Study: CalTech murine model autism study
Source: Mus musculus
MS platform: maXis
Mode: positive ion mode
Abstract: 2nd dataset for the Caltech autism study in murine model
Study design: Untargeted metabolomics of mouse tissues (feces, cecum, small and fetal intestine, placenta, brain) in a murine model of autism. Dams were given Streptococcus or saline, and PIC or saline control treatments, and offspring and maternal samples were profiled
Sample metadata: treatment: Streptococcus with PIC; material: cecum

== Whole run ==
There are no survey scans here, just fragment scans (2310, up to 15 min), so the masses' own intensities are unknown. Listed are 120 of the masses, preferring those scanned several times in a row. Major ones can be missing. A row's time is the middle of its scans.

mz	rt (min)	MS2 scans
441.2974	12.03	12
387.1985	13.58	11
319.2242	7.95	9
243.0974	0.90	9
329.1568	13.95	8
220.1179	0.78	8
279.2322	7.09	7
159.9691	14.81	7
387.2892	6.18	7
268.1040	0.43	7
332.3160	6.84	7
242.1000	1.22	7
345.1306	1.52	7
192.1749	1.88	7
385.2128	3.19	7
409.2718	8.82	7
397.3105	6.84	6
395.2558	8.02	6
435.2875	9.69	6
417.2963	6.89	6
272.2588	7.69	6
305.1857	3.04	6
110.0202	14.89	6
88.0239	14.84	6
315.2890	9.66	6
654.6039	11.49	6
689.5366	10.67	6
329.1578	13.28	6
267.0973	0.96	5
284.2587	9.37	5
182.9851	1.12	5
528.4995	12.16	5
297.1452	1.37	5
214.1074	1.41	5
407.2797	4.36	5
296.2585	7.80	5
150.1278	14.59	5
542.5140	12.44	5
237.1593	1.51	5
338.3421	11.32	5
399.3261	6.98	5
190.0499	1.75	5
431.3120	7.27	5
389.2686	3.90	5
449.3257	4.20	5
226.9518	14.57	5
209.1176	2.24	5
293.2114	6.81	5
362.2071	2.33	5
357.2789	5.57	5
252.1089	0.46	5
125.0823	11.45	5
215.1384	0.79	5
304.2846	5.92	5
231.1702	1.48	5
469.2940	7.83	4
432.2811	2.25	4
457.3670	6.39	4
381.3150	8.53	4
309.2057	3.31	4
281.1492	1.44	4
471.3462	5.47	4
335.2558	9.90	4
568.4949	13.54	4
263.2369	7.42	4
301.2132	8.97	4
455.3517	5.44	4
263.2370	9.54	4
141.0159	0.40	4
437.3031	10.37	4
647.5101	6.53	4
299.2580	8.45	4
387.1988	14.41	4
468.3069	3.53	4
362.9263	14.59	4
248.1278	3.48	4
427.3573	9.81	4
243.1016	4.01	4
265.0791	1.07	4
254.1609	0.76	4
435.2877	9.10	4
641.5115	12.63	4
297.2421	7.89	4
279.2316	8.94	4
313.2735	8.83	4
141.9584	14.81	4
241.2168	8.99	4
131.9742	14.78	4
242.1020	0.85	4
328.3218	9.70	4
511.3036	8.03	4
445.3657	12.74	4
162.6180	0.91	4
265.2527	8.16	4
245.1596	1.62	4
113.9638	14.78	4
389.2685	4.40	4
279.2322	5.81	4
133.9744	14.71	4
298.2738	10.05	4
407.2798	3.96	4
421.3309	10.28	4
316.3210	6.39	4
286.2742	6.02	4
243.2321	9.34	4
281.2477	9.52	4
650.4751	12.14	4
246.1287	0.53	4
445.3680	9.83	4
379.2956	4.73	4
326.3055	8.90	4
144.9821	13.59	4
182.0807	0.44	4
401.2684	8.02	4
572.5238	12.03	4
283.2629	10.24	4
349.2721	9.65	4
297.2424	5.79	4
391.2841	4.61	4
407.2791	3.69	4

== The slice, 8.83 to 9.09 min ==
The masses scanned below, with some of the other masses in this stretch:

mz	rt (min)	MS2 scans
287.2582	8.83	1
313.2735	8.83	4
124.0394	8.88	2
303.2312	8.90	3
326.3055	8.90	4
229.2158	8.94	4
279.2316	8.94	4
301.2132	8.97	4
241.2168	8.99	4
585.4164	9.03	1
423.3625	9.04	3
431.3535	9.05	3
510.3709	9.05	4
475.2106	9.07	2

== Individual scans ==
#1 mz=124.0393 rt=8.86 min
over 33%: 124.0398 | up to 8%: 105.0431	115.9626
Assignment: Best ion formula, uncertain: C6H6NO2+. A better scan would help confirm this.

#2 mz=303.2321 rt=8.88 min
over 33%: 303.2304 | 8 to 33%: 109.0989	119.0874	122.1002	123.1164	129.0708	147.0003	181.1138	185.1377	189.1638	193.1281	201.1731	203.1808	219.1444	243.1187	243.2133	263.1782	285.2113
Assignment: The ion is C20H31O2+.

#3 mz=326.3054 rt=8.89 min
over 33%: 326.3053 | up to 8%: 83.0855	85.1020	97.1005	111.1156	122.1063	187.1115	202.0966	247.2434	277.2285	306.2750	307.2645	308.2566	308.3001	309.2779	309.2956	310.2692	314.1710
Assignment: The ion is C20H40NO2+.

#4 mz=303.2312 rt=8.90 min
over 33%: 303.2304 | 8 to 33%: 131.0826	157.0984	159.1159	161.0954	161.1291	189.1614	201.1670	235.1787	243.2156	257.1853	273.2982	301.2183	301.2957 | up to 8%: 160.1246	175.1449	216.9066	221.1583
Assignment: Best ion formula, uncertain: C20H31O2+.

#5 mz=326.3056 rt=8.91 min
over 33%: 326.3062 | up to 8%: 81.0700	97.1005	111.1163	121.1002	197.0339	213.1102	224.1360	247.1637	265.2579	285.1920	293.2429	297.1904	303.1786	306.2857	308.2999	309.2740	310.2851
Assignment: The ion is C20H40NO2+.

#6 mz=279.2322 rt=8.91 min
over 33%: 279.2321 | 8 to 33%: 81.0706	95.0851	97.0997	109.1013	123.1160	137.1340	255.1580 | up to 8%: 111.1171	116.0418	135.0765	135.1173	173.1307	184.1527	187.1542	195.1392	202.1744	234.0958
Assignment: The ion is C18H31O2+.

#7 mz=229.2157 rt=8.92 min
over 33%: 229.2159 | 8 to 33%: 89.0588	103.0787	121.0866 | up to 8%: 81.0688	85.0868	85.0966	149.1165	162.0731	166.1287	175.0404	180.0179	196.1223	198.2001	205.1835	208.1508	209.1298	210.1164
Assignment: Best ion formula, uncertain: C14H29O2+.

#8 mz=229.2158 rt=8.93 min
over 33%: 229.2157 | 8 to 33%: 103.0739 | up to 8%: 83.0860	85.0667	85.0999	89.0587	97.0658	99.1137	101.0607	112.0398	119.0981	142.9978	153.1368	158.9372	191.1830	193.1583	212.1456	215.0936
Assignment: Likely formula C14H28O2 ([M+H]+, ion C14H29O2+).

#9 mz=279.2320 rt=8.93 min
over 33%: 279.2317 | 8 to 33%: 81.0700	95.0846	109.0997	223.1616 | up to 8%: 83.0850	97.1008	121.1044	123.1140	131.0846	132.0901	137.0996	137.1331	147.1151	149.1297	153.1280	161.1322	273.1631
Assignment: The ion is C18H31O2+.

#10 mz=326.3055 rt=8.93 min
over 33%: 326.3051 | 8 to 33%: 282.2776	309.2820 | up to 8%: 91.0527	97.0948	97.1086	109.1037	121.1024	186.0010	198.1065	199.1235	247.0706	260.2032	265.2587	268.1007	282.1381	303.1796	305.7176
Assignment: The ion is C20H40NO2+.

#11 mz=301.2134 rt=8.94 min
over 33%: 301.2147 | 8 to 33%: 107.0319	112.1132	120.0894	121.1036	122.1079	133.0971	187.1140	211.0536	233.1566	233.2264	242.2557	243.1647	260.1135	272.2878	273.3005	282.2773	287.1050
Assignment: The ion is C18H30NaO2+. This ion alone may not settle the call.

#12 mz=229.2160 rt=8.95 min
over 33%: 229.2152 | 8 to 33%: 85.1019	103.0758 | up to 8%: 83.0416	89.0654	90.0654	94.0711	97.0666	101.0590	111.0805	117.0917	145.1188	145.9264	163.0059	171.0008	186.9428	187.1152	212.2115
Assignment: Likely formula C14H28O2 ([M+H]+, ion C14H29O2+).

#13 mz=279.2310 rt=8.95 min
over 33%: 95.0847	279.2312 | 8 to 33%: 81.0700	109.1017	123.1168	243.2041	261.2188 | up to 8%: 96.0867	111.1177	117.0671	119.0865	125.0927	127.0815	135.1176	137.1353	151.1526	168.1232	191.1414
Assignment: The ion is C18H31O2+.
Peaks:
- 81.0700 = C6H9+
- 95.0847 = C7H11+
- 109.1017 = C8H13+
- 111.1177 = C8H15+
- 119.0865 = C9H11+
- 123.1168 = C9H15+
- 135.1176 = C10H15+
- 279.2312 = precursor

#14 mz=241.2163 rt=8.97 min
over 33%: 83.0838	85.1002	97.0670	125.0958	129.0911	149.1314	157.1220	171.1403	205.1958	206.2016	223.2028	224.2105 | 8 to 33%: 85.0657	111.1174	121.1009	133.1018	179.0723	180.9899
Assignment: The ion is C15H29O2+. Some main peaks are unassigned, so the spectrum may be mixed.

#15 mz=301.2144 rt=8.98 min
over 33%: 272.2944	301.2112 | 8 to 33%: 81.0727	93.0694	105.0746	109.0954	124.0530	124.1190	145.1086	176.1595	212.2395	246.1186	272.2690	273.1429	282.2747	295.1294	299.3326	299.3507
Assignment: The ion is C18H30NaO2+. This ion alone may not settle the call.

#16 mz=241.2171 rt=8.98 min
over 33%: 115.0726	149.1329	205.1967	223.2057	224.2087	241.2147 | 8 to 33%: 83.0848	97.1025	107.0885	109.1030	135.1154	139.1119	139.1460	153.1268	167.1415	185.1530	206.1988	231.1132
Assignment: Best ion formula, uncertain: C15H29O2+.

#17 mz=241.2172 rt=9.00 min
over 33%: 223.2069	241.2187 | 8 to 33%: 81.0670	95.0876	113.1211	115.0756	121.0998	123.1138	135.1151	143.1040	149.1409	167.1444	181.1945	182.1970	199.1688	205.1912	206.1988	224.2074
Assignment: Best ion formula, uncertain: C15H29O2+.

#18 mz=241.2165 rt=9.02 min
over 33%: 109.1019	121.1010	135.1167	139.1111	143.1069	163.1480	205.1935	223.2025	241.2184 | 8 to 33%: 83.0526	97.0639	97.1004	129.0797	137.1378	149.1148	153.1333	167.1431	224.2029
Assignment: The ion is C15H29O2+.
Peaks:
- 97.0639 = C6H9O+
- 97.1004 = C7H13+
- 109.1019 = C8H13+
- 121.1010 = C9H13+
- 139.1111 = C9H15O+
- 143.1069 = C8H15O2+ (loss of C7H14)
- 163.1480 = C12H19+
- 167.1431 = C11H19O+ (loss of C4H10O)
- 205.1935 = C15H25+ (loss of 2 H2O)
- 241.2184 = precursor

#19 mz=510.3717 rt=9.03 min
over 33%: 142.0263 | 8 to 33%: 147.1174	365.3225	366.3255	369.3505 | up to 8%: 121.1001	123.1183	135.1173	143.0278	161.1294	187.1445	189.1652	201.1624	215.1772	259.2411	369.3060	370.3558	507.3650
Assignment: [M+H]+ of C29H52NO4P; probably CC(C)CCCC(C)C1CCC2C3CC=C4CC(OP(=O)(O)OCCN)CCC4(C)C3CCC12C or a near isomer. Class: Steroids and steroid derivatives.
Chance of each structure for C29H52NO4P [M+H]+:
- 0.33 CC(C)CCCC(C)C1CCC2C3CC=C4CC(OP(=O)(O)OCCN)CCC4(C)C3CCC12C
- 0.67 none of these
Peaks:
- 121.1001 = C9H13+
- 135.1173 = C10H15+
- 142.0263 = C2H9NO4P+
- 147.1174 = C11H15+
- 189.1652 = C14H21+
- 201.1624 = C15H21+
- 259.2411 = C19H31+
- 365.3225 = C27H41+
- 369.3505 = C27H45+

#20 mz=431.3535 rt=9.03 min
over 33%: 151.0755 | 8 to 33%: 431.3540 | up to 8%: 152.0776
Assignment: Best ion formula, uncertain: C28H47O3+. A better scan would help confirm this.
Peaks:
- 151.0755 = C9H11O2+
- 431.3540 = precursor

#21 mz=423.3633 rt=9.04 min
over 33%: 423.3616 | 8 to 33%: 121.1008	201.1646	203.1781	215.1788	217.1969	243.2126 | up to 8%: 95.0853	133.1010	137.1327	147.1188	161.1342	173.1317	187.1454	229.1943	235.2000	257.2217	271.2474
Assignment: The ion is C30H47O+.
Peaks:
- 95.0853 = C7H11+
- 121.1008 = C9H13+
- 133.1010 = C10H13+
- 137.1327 = C10H17+
- 173.1317 = C13H17+
- 201.1646 = C15H21+
- 203.1781 = C15H23+
- 215.1788 = C16H23+
- 217.1969 = C16H25+
- 229.1943 = C17H25+
- 243.2126 = C18H27+
- 423.3616 = precursor

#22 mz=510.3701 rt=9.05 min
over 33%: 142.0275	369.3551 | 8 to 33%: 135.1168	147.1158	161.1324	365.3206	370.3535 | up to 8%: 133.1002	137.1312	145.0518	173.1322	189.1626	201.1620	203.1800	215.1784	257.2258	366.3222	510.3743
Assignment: Level 3: C29H52NO4P | [M+H]+ | C12=CCC3C(CCC4(C)C(C(C)CCCC(C)C)CCC34)C1(C)CCC(OP(=O)(O)OCCN)C2 or isomer.
Peaks:
- 133.1002 = C10H13+
- 135.1168 = C10H15+
- 137.1312 = C10H17+
- 147.1158 = C11H15+
- 161.1324 = C12H17+
- 173.1322 = C13H17+
- 189.1626 = C14H21+
- 203.1800 = C15H23+
- 215.1784 = C16H23+
- 257.2258 = C19H29+
- 510.3743 = precursor

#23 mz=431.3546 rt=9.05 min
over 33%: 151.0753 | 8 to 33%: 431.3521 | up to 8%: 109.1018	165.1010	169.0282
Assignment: Best ion formula, uncertain: C28H47O3+. A better scan would help confirm this.
Peaks:
- 109.1018 = C8H13+
- 151.0753 = C9H11O2+
- 431.3521 = precursor

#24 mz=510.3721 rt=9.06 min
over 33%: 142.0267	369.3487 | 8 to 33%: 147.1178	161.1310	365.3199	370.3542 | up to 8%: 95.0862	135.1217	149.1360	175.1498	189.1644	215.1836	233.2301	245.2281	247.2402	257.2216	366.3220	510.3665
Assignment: [M+H]+ of C29H52NO4P; probably CC(C)CCCC(C)C1CCC2C3CC=C4CC(OP(=O)(O)OCCN)CCC4(C)C3CCC12C or a near isomer.
Chance of each structure for C29H52NO4P [M+H]+:
- 0.34 CC(C)CCCC(C)C1CCC2C3CC=C4CC(OP(=O)(O)OCCN)CCC4(C)C3CCC12C
- 0.66 none of these
Peaks:
- 95.0862 = C7H11+
- 142.0267 = C2H9NO4P+
- 147.1178 = C11H15+
- 189.1644 = C14H21+
- 245.2281 = C18H29+
- 247.2402 = C18H31+
- 369.3487 = C27H45+
- 510.3665 = precursor

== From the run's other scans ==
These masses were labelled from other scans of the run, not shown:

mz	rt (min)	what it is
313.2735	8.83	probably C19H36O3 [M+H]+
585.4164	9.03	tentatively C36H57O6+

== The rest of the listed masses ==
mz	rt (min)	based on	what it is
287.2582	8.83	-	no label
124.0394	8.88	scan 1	tentatively C6H6NO2+
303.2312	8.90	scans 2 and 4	probably C20H31O2+
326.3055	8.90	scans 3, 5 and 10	probably C20H40NO2+
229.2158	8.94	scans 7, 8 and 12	probably C14H28O2 [M+H]+
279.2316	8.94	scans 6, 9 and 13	probably C18H31O2+
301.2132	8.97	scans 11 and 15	probably C18H30NaO2+
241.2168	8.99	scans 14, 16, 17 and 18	probably C15H29O2+ (the spectrum may be mixed)
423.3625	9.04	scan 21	C30H47O+
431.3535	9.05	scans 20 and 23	tentatively C28H47O3+
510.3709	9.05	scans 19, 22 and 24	likely CC(C)CCCC(C)C1CCC2C3CC=C4CC(OP(=O)(O)OCCN)CCC4(C)C3CCC12C or an isomer, C29H52NO4P [M+H]+
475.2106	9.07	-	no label